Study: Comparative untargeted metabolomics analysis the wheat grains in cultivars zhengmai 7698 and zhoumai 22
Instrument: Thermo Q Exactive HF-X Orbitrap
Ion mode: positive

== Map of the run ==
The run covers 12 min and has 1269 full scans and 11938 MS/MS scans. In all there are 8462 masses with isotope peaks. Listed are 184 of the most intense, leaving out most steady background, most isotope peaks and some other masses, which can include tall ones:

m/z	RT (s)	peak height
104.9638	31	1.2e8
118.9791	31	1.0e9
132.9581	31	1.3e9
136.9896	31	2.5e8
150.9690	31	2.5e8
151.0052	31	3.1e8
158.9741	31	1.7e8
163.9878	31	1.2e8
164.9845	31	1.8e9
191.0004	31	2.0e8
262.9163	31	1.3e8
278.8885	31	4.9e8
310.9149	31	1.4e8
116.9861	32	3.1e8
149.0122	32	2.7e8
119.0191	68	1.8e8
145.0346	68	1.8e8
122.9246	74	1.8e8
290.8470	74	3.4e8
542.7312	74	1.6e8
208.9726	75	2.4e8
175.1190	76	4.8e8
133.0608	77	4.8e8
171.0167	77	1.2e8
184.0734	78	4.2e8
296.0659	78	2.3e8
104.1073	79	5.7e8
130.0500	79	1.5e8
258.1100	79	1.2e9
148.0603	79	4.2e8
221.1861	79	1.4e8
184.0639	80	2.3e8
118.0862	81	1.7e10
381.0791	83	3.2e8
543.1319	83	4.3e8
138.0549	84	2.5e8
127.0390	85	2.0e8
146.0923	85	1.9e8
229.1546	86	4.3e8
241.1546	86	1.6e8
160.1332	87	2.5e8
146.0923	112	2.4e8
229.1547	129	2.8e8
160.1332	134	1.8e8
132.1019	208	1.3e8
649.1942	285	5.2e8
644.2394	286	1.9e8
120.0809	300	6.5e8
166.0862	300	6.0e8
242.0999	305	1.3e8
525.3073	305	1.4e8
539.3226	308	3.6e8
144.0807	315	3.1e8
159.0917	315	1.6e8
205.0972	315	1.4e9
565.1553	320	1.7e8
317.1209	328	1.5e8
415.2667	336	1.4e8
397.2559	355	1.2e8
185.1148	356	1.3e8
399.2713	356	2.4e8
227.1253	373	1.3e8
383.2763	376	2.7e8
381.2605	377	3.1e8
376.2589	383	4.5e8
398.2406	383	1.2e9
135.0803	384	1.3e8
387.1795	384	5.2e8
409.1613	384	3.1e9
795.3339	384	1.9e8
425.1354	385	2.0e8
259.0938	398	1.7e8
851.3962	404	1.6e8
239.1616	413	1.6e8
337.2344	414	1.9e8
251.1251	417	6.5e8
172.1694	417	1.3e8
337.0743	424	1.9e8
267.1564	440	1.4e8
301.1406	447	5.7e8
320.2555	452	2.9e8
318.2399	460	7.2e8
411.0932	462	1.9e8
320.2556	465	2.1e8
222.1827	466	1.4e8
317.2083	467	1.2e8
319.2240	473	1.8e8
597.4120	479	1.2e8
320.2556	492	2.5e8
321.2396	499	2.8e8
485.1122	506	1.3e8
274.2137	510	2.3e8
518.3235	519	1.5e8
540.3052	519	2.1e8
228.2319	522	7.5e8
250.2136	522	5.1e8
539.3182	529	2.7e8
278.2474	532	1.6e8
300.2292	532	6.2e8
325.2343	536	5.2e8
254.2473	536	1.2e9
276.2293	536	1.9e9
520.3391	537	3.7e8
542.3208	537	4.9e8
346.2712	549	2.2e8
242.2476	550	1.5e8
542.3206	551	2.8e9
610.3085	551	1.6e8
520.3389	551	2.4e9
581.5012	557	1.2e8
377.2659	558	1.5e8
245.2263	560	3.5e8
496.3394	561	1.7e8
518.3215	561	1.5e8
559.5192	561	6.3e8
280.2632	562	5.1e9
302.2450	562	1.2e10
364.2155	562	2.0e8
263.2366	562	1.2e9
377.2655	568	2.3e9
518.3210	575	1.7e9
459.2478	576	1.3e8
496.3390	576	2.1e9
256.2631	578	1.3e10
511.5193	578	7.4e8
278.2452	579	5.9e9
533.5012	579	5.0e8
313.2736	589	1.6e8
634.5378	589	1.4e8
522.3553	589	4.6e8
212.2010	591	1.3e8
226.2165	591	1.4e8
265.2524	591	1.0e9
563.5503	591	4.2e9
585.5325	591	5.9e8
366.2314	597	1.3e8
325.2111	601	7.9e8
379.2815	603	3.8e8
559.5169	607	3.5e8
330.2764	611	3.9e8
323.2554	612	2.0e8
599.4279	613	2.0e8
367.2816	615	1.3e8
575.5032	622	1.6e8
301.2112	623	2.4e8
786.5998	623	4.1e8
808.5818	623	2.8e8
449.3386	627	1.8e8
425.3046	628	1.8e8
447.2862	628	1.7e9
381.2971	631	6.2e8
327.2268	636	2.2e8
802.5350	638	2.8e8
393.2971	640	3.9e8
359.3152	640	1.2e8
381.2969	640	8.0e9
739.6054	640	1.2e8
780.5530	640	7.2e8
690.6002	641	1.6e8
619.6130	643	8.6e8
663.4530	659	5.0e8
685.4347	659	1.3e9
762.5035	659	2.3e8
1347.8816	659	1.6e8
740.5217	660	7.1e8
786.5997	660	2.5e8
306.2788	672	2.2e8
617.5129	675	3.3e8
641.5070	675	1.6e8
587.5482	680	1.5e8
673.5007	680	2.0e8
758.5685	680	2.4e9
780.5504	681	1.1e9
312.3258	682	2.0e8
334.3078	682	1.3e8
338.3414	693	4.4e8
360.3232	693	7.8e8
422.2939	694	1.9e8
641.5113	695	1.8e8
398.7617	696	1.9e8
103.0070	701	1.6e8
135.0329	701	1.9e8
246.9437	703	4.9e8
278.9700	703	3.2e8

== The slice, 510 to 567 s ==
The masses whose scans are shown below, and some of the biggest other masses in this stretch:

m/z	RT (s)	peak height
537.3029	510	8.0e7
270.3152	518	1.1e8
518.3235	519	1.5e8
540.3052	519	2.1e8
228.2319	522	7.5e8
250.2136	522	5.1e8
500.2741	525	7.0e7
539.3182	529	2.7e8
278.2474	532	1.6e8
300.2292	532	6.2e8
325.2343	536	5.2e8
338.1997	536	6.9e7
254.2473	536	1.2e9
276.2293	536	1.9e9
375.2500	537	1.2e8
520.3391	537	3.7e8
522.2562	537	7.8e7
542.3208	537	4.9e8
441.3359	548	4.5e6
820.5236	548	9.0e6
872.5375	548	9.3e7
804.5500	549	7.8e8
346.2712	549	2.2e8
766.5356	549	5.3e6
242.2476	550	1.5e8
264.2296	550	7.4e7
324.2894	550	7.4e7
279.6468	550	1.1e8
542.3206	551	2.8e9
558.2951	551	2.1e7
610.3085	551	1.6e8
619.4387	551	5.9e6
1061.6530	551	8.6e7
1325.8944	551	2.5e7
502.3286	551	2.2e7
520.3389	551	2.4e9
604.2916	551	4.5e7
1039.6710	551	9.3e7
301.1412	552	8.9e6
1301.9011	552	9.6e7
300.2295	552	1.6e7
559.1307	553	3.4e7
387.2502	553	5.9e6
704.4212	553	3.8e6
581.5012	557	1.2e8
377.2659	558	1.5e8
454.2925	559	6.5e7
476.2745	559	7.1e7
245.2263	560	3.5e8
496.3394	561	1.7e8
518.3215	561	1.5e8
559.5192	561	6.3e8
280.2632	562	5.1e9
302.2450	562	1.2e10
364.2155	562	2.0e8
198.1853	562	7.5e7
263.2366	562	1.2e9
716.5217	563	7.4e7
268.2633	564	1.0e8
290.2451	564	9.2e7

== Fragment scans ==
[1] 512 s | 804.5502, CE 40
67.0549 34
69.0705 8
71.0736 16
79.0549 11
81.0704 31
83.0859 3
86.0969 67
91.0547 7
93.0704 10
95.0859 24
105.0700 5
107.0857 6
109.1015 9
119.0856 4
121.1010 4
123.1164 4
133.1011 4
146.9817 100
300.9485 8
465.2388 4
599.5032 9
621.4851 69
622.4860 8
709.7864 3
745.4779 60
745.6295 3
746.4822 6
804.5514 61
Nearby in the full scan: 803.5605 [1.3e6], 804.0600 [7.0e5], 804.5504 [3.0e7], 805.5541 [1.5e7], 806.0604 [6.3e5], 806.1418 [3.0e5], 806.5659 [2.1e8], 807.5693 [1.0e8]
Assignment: Tentatively the lipid PC 36:4 (C44H80NO8P, [M+Na]+). Confidence 0.59.
Annotated peaks: m/z 804.5514 C44H80NNaO8P+ (precursor) | m/z 745.4779 C41H71NaO8P+ (C3H9N lost) | m/z 146.9817 C2H5NaO4P+ | m/z 121.1010 C9H13+ | m/z 109.1015 C8H13+ | m/z 107.0857 C8H11+ | m/z 105.0700 C8H9+ | m/z 95.0859 C7H11+ | m/z 93.0704 C7H9+ | m/z 91.0547 C7H7+ | m/z 86.0969 C5H12N+ | m/z 81.0704 C6H9+ | m/z 79.0549 C6H7+ | m/z 69.0705 C5H9+ | m/z 67.0549 C5H7+

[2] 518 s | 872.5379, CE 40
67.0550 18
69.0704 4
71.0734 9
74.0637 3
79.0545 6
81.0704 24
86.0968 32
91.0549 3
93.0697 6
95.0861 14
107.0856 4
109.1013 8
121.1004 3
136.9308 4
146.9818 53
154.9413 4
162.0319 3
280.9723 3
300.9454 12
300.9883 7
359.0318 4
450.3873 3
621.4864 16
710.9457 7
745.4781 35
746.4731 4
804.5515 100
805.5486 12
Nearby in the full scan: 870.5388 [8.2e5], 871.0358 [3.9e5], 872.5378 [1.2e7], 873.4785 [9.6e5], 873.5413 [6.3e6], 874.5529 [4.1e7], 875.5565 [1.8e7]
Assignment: Fragments with one fitting formula: 109.1013 C8H13+, 95.0861 C7H11+, 93.0697 C7H9+, 86.0968 C5H12N+, 81.0704 C6H9+, 79.0545 C6H7+, 67.0550 C5H7+. Possible markers: 86.0968 (leucine or isoleucine immonium). Formula: undetermined. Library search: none.

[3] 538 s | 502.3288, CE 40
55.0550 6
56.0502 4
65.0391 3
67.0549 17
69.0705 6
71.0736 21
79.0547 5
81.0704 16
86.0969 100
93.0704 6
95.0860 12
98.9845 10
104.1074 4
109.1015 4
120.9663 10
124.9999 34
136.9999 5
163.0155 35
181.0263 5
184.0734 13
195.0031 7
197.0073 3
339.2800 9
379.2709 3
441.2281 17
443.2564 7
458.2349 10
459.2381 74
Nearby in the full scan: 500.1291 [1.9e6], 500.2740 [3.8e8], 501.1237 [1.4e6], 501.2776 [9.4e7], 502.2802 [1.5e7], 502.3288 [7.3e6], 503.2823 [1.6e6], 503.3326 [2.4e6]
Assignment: Fragments with one fitting formula: 95.0860 C7H11+, 93.0704 C7H9+, 86.0969 C5H12N+, 81.0704 C6H9+, 69.0705 C5H9+, 67.0549 C5H7+, 55.0550 C4H7+. Formula: undetermined. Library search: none. The spectrum may be mixed.

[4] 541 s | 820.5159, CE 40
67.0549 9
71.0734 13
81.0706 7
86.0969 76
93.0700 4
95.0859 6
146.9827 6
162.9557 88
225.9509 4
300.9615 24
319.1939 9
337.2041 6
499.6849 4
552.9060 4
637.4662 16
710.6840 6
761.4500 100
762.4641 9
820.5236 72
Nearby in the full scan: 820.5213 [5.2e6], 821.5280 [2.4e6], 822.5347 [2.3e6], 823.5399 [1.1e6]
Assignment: This mass peaks at the same time as that of scan 1, and together they fit one molecule, C44H80NO8P, as [M+Na]+ there and [M+K]+ here. Going by this scan only: Fragments with one fitting formula: 95.0859 C7H11+, 86.0969 C5H12N+, 81.0706 C6H9+, 67.0549 C5H7+. Possible markers: 86.0969 (leucine or isoleucine immonium). Formula: undetermined. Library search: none.

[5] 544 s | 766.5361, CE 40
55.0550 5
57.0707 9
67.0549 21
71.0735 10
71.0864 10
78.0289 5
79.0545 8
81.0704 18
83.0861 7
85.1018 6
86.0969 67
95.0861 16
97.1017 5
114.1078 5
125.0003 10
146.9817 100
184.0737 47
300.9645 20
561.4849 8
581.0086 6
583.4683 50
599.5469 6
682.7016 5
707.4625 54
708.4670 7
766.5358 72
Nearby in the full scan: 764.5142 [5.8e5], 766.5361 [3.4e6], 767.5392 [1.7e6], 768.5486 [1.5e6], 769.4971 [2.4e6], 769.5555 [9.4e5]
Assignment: C41H78NNaO8P+; most likely C41H78NO8P as [M+Na]+. No structure assigned. Confidence 0.98. Likely class: Glycerophospholipids.
Annotated peaks: m/z 766.5358 C41H78NNaO8P+ (precursor) | m/z 707.4625 C38H69NaO8P+ (C3H9N lost) | m/z 561.4849 C34H66NaO4+ | m/z 146.9817 C2H5NaO4P+ | m/z 97.1017 C7H13+ | m/z 95.0861 C7H11+ | m/z 86.0969 C5H12N+ | m/z 85.1018 C6H13+ | m/z 83.0861 C6H11+ | m/z 81.0704 C6H9+ | m/z 79.0545 C6H7+ | m/z 71.0864 C5H11+ | m/z 67.0549 C5H7+ | m/z 57.0707 C4H9+ | m/z 55.0550 C4H7+

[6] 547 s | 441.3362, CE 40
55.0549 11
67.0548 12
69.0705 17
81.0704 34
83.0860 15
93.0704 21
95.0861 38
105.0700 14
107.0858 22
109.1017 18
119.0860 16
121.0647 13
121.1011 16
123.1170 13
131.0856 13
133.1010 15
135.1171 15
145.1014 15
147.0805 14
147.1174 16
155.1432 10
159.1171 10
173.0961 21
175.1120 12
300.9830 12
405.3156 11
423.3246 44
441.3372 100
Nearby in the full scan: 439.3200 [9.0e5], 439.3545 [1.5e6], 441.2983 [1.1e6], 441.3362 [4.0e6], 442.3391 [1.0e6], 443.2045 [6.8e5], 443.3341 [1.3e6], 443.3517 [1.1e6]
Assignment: Composition C29H45O3+; not identified further. Confidence 1.00. Likely class: Steroids and steroid derivatives.
Annotated peaks: m/z 441.3372 C29H45O3+ (precursor) | m/z 423.3246 C29H43O2+ (H2O lost) | m/z 405.3156 C29H41O+ (2 H2O lost) | m/z 175.1120 C12H15O+ | m/z 173.0961 C12H13O+ | m/z 159.1171 C12H15+ | m/z 155.1432 C10H19O+ | m/z 147.1174 C11H15+ | m/z 147.0805 C10H11O+ | m/z 145.1014 C11H13+ | m/z 135.1171 C10H15+ | m/z 133.1010 C10H13+ | m/z 131.0856 C10H11+ | m/z 123.1170 C9H15+ | m/z 121.1011 C9H13+ | m/z 121.0647 C8H9O+ | m/z 119.0860 C9H11+ | m/z 109.1017 C8H13+ | m/z 107.0858 C8H11+ | m/z 105.0700 C8H9+ | m/z 95.0861 C7H11+ | m/z 93.0704 C7H9+ | m/z 83.0860 C6H11+ | m/z 81.0704 C6H9+ | m/z 69.0705 C5H9+ | m/z 67.0548 C5H7+ | m/z 55.0549 C4H7+

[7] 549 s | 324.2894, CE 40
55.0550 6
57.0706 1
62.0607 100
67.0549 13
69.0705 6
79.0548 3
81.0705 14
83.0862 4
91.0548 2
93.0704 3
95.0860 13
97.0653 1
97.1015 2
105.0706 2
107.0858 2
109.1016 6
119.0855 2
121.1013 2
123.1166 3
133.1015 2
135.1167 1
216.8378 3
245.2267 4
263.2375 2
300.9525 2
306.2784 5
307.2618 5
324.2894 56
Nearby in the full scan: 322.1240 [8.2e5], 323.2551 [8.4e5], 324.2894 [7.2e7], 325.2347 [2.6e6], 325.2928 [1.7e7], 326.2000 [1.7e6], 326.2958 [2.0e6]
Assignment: [M+H]+ of NAE 18:2, C20H37NO2. Confidence 0.99.
Annotated peaks: m/z 324.2894 C20H38NO2+ (precursor) | m/z 306.2784 C20H36NO+ (H2O lost) | m/z 109.1016 C8H13+ | m/z 95.0860 C7H11+ | m/z 81.0705 C6H9+ | m/z 69.0705 C5H9+ | m/z 67.0549 C5H7+ | m/z 62.0607 C2H8NO+ | m/z 55.0550 C4H7+

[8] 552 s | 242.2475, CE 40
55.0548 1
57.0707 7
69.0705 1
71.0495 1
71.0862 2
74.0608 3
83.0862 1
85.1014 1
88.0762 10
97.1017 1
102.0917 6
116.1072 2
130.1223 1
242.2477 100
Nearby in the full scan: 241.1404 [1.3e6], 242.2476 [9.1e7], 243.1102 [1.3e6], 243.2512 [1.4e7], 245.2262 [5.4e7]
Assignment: Tentatively Pentadecanamide, CCCCCCCCCCCCCCC(N)=O or a related isomer (C15H31NO, [M+H]+). Confidence 0.53. Likely class: Fatty Acyls.
Structure candidates for C15H31NO [M+H]+, most likely first: 29% Pentadecanamide, CCCCCCCCCCCCCCC(N)=O | 71% other
Annotated peaks: m/z 242.2477 C15H32NO+ (precursor) | m/z 130.1223 C7H16NO+ (C8H16 lost) | m/z 116.1072 C6H14NO+ (C9H18 lost) | m/z 102.0917 C5H12NO+ (C10H20 lost) | m/z 97.1017 C7H13+ (C8H19NO lost) | m/z 88.0762 C4H10NO+ (C11H22 lost) | m/z 85.1014 C6H13+ (C9H19NO lost) | m/z 83.0862 C6H11+ (C9H21NO lost) | m/z 74.0608 C3H8NO+ (C12H24 lost) | m/z 71.0862 C5H11+ (C10H21NO lost) | m/z 71.0495 C4H7O+ (C11H25N lost) | m/z 69.0705 C5H9+ (C10H23NO lost) | m/z 57.0707 C4H9+ (C11H23NO lost) | m/z 55.0548 C4H7+ (C11H25NO lost)

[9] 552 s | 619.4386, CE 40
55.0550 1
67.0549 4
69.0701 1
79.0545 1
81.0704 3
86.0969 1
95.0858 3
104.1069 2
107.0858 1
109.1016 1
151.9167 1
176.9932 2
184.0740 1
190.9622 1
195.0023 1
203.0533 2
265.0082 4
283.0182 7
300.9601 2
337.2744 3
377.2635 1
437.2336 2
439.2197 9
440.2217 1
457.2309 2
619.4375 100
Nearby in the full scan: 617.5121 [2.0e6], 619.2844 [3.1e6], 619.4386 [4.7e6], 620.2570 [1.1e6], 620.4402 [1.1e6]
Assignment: Fragments with one fitting formula: 109.1016 C8H13+, 107.0858 C8H11+, 104.1069 C5H14NO+, 95.0858 C7H11+, 86.0969 C5H12N+, 81.0704 C6H9+, 79.0545 C6H7+, 69.0701 C5H9+, 67.0549 C5H7+, 55.0550 C4H7+. Possible markers: 104.1069 (choline). Formula: undetermined. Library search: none.

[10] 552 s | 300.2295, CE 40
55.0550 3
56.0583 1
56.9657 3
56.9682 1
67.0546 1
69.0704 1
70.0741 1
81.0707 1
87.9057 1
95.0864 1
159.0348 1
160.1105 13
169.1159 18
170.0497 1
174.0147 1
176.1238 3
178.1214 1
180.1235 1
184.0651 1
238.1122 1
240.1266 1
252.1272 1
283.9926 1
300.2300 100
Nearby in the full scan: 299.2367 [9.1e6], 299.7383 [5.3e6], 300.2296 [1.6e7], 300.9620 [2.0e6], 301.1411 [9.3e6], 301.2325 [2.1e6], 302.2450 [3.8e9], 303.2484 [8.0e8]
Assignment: Composition C18H31NNaO+; not identified further. This ion alone may not settle the call.

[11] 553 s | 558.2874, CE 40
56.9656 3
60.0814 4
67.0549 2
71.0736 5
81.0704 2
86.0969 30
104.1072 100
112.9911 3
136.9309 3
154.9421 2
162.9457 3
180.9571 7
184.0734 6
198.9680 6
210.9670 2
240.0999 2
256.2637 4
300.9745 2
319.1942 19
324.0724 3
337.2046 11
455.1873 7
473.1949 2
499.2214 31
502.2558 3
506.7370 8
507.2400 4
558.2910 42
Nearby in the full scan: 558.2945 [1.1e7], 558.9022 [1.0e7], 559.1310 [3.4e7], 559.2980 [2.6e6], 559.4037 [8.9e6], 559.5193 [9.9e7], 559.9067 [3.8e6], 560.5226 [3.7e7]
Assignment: Fragments with one fitting formula: 104.1072 C5H14NO+, 86.0969 C5H12N+. Possible markers: 104.1072 (choline). Formula: undetermined. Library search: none.

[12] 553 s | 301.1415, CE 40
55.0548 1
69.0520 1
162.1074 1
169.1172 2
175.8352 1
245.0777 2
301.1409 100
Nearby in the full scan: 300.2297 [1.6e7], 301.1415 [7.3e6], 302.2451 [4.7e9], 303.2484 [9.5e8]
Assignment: Composition C16H22NaO4+; not identified further. This scan alone may not settle the call. The spectrum may be mixed.

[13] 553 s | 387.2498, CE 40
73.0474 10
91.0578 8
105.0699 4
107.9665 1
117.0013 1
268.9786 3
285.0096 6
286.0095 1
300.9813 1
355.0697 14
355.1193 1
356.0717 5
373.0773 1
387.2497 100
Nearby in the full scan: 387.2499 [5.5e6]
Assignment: Reads as metal adduct ion. This scan alone may not settle the call. Confidence 0.95.

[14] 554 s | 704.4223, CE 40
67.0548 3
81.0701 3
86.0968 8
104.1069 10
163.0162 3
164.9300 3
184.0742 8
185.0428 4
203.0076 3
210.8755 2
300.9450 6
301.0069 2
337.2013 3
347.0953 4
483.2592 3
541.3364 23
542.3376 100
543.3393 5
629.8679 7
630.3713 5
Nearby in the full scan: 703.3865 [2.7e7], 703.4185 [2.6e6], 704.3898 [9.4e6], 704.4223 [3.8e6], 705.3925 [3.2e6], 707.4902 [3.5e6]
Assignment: Fragments with one fitting formula: 104.1069 C5H14NO+, 86.0968 C5H12N+. Formula: undetermined. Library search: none. The spectrum may be mixed.

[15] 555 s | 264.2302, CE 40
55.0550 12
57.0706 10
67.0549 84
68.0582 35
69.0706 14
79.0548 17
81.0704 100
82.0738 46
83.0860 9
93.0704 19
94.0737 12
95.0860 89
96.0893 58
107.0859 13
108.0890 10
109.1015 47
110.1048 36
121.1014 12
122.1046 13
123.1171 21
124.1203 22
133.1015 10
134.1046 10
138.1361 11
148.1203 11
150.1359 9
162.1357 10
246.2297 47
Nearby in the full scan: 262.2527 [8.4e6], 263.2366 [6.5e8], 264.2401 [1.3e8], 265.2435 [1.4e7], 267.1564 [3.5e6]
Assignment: Elutes with scan 8, and together they fit one molecule, C15H31NO, as [M+H]+ there and [M+Na]+ here. Tentatively Pentadecanamide, CCCCCCCCCCCCCCC(N)=O or a related isomer (C15H31NO, [M+Na]+). Confidence 0.52. Likely class: Fatty Acyls. This ion alone may not settle the call. The spectrum may be mixed.
Annotated peaks: m/z 123.1171 C9H15+ | m/z 121.1014 C9H13+ | m/z 109.1015 C8H13+ | m/z 107.0859 C8H11+ | m/z 95.0860 C7H11+ | m/z 93.0704 C7H9+ | m/z 83.0860 C6H11+ (C9H20NNaO lost) | m/z 81.0704 C6H9+ | m/z 79.0548 C6H7+ | m/z 69.0706 C5H9+ (C10H22NNaO lost) | m/z 67.0549 C5H7+ | m/z 57.0706 C4H9+ | m/z 55.0550 C4H7+

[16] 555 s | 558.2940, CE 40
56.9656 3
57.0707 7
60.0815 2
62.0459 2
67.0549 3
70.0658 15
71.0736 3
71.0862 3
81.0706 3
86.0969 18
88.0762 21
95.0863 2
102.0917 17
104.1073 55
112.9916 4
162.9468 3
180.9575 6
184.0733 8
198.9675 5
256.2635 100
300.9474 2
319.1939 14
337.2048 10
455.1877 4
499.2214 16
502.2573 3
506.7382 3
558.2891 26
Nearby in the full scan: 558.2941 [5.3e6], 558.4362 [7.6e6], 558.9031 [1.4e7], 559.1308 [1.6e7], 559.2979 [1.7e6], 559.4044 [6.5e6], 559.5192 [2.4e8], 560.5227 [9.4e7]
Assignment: Fragments with one fitting formula: 104.1073 C5H14NO+, 102.0917 C5H12NO+, 88.0762 C4H10NO+, 86.0969 C5H12N+, 70.0658 C4H8N+, 57.0707 C4H9+. Possible markers: 104.1073 (choline). Formula: undetermined. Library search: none. The spectrum may be mixed.

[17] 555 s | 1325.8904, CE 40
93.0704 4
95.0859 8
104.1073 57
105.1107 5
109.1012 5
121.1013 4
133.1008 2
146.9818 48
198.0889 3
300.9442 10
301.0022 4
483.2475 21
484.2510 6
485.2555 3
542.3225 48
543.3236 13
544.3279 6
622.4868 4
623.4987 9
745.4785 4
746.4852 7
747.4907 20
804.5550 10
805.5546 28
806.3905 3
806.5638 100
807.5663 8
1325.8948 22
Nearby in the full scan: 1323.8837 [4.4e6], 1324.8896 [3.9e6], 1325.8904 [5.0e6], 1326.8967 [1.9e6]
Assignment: Fragments with one fitting formula: 104.1073 C5H14NO+, 95.0859 C7H11+. Possible markers: 104.1073 (choline). Formula: undetermined. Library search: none.

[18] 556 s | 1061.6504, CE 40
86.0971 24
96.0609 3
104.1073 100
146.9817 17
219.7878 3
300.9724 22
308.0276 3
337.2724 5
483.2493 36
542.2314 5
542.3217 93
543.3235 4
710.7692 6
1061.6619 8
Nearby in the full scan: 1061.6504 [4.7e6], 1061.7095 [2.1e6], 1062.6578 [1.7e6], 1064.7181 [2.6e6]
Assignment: Composition C52H100N2NaO14P2+; not identified further. Confidence 0.91. Likely class: Glycerophospholipids.
Annotated peaks: m/z 1061.6619 C52H100N2NaO14P2+ (precursor) | m/z 146.9817 C2H5NaO4P+ | m/z 104.1073 C5H14NO+ | m/z 86.0971 C5H12N+

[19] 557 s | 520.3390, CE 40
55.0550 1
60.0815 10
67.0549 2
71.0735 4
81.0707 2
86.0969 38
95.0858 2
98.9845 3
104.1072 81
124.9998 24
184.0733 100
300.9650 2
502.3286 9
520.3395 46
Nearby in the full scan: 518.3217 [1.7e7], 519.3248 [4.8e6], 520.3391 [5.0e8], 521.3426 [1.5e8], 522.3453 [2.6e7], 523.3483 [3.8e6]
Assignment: LPC 18:2, C26H50NO7P, [M+H]+; lysophosphatidylcholine by its class-specific fragments.
Annotated peaks: m/z 520.3395 C26H51NO7P+ (precursor) | m/z 502.3286 C26H49NO6P+ (H2O lost) | m/z 184.0733 C5H15NO4P+ | m/z 124.9998 C2H6O4P+ | m/z 104.1072 C5H14NO+ | m/z 86.0969 C5H12N+ | m/z 60.0815 C3H10N+

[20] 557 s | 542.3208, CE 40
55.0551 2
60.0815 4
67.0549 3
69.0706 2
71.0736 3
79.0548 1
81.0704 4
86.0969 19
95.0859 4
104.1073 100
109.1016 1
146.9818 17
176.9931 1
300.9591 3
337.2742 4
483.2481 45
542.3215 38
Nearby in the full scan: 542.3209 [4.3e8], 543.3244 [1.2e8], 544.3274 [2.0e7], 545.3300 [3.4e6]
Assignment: Comes out with scan 19, and together they fit one molecule, C26H50NO7P, as [M+H]+ there and [M+Na]+ here. That would make the ion C26H50NNaO7P+.
Annotated peaks: m/z 542.3215 C26H50NNaO7P+ (precursor) | m/z 483.2481 C23H41NaO7P+ (C3H9N lost) | m/z 337.2742 C21H37O3+ | m/z 146.9818 C2H5NaO4P+ | m/z 104.1073 C5H14NO+ | m/z 86.0969 C5H12N+

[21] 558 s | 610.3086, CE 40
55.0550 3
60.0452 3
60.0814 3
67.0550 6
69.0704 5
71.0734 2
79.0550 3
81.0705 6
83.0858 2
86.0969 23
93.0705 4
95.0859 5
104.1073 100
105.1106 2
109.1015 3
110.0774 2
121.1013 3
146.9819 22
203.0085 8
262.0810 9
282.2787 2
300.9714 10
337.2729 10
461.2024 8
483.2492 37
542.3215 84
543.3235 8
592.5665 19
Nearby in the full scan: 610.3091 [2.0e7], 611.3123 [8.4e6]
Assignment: Fragments with one fitting formula: 104.1073 C5H14NO+, 95.0859 C7H11+, 86.0969 C5H12N+, 81.0705 C6H9+, 67.0550 C5H7+. Possible markers: 104.1073 (choline), 86.0969 (leucine or isoleucine immonium). Formula: undetermined. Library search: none.

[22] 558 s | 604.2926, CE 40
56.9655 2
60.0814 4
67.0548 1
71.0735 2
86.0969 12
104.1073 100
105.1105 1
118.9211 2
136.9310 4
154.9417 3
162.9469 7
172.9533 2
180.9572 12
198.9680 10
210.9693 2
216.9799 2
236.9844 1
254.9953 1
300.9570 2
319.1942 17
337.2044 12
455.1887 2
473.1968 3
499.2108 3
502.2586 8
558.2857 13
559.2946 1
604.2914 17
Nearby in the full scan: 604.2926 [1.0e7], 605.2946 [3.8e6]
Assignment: Fragments with one fitting formula: 104.1073 C5H14NO+, 86.0969 C5H12N+. Possible markers: 104.1073 (choline). Formula: undetermined. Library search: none.

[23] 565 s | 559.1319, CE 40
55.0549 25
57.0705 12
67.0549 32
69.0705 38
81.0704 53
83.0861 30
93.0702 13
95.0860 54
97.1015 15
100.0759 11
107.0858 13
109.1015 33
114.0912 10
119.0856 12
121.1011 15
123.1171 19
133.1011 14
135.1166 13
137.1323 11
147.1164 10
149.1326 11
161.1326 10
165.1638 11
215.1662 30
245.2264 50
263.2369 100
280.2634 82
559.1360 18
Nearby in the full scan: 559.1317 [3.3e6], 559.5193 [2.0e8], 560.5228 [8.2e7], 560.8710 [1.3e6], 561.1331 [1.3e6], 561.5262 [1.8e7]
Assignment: Fragments with one fitting formula: 165.1638 C12H21+, 161.1326 C12H17+, 149.1326 C11H17+, 147.1164 C11H15+, 137.1323 C10H17+, 135.1166 C10H15+, 133.1011 C10H13+, 123.1171 C9H15+, 121.1011 C9H13+, 119.0856 C9H11+, 109.1015 C8H13+, 107.0858 C8H11+, 97.1015 C7H13+, 95.0860 C7H11+, 93.0702 C7H9+, 83.0861 C6H11+, 81.0704 C6H9+, 69.0705 C5H9+, 67.0549 C5H7+, 57.0705 C4H9+, 55.0549 C4H7+. Formula: undetermined. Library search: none. The spectrum may be mixed.

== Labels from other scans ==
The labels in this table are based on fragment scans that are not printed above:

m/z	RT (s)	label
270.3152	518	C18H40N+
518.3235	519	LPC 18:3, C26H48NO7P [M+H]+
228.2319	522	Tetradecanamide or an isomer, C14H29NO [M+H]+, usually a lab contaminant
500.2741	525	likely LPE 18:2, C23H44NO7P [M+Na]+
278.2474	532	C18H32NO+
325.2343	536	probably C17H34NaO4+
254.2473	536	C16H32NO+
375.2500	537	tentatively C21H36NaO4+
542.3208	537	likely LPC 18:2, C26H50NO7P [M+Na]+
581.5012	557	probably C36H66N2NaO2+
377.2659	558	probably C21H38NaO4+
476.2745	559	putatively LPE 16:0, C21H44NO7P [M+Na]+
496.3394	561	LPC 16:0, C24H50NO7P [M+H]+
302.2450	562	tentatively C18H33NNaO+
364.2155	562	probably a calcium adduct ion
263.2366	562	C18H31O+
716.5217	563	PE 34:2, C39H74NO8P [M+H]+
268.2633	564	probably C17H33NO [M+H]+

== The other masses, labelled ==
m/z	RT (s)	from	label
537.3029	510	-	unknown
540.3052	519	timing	probably [M+Na]+ of the molecule that gives 518.3235 (LPC 18:3)
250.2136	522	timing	probably [M+Na]+ of the molecule that gives 228.2319 (Tetradecanamide or an isomer), usually a lab contaminant
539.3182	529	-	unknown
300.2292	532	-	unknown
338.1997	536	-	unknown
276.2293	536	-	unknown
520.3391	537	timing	probably [M+H]+ of the molecule that gives 542.3208 (likely LPC 18:2)
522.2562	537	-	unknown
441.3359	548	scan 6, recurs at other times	C29H45O3+ (perhaps background, or a peak's tail)
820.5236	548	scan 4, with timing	probably [M+K]+ of the molecule that gives 804.5500 (tentatively PC 36:4)
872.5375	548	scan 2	unknown
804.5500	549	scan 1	tentatively PC 36:4, C44H80NO8P [M+Na]+
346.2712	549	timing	probably [M+Na]+ of the molecule that gives 324.2894 (NAE 18:2)
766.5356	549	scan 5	probably C41H78NO8P [M+Na]+
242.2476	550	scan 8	tentatively Pentadecanamide or an isomer, C15H31NO [M+H]+
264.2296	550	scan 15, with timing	probably [M+Na]+ of the molecule that gives 242.2476 (tentatively Pentadecanamide or an isomer)
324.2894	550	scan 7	NAE 18:2, C20H37NO2 [M+H]+
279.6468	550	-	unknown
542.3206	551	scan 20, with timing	probably [M+Na]+ of the molecule that gives 520.3389 (LPC 18:2)
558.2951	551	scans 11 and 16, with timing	probably [M+K]+ of the molecule that gives 520.3389 (LPC 18:2)
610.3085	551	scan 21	unknown
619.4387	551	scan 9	unknown
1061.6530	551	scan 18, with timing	probably [2M+Na]+ of the molecule that gives 520.3389 (LPC 18:2)
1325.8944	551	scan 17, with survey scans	probably an isotope peak of 1323.8827
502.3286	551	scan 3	unknown
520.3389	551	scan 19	LPC 18:2, C26H50NO7P [M+H]+
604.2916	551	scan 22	unknown
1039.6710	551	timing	probably [2M+H]+ of the molecule that gives 520.3389 (LPC 18:2)
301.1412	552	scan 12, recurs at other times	probably C16H22NaO4+ (the spectrum may be mixed) (perhaps background, or a peak's tail)
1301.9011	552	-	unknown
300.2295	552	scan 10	probably C18H31NNaO+
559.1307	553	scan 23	unknown
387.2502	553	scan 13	probably a metal adduct ion
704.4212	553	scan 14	unknown
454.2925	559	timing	probably [M+H]+ of the molecule that gives 476.2745 (putatively LPE 16:0)
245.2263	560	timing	probably [M+H-H2O]+ of the molecule that gives 263.2366 (C18H30O)
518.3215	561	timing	probably [M+Na]+ of the molecule that gives 496.3394 (LPC 16:0)
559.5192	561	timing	probably [2M+H]+ of the molecule that gives 302.2450 (tentatively C18H33NO)
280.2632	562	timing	probably [M+H]+ of the molecule that gives 302.2450 (tentatively C18H33NO)
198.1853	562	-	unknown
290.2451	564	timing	probably [M+Na]+ of the molecule that gives 268.2633 (C17H33NO)

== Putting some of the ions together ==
- At 519 s, 2 masses probably come from one molecule, LPC 18:3 (C26H48NO7P): 518.3235 [M+H]+ and 540.3052 [M+Na]+.
- At 522 s, 2 masses probably come from one molecule, Tetradecanamide or an isomer (C14H29NO), usually a lab contaminant: 228.2319 [M+H]+ and 250.2136 [M+Na]+.
- At 537 s, 2 masses probably come from one molecule, likely LPC 18:2 (C26H50NO7P): 542.3208 [M+Na]+ and 520.3391 [M+H]+.
- At 549 s, 2 masses probably come from one molecule, tentatively PC 36:4 (C44H80NO8P): 804.5500 [M+Na]+ and 820.5236 [M+K]+.
- At 550 s, 2 masses probably come from one molecule, NAE 18:2 (C20H37NO2): 324.2894 [M+H]+ and 346.2712 [M+Na]+.
- At 550 s, 2 masses probably come from one molecule, tentatively Pentadecanamide or an isomer (C15H31NO): 242.2476 [M+H]+ and 264.2296 [M+Na]+.
- At 551 s, 5 masses probably come from one molecule, LPC 18:2 (C26H50NO7P): 520.3389 [M+H]+, 542.3206 [M+Na]+, 558.2951 [M+K]+, 1039.6710 [2M+H]+ and 1061.6530 [2M+Na]+.
- At 559 s, 2 masses probably come from one molecule, putatively LPE 16:0 (C21H44NO7P): 476.2745 [M+Na]+ and 454.2925 [M+H]+.
- At 561 s, 2 masses probably come from one molecule, LPC 16:0 (C24H50NO7P): 496.3394 [M+H]+ and 518.3215 [M+Na]+.
- At 562 s, 3 masses probably come from one molecule, C18H33NO: 302.2450 [M+Na]+, 280.2632 [M+H]+ and 559.5192 [2M+H]+.
- At 562 s, 2 masses probably come from one molecule, C18H30O: 263.2366 [M+H]+ and 245.2263 [M+H-H2O]+.
- At 564 s, 2 masses probably come from one molecule, C17H33NO: 268.2633 [M+H]+ and 290.2451 [M+Na]+.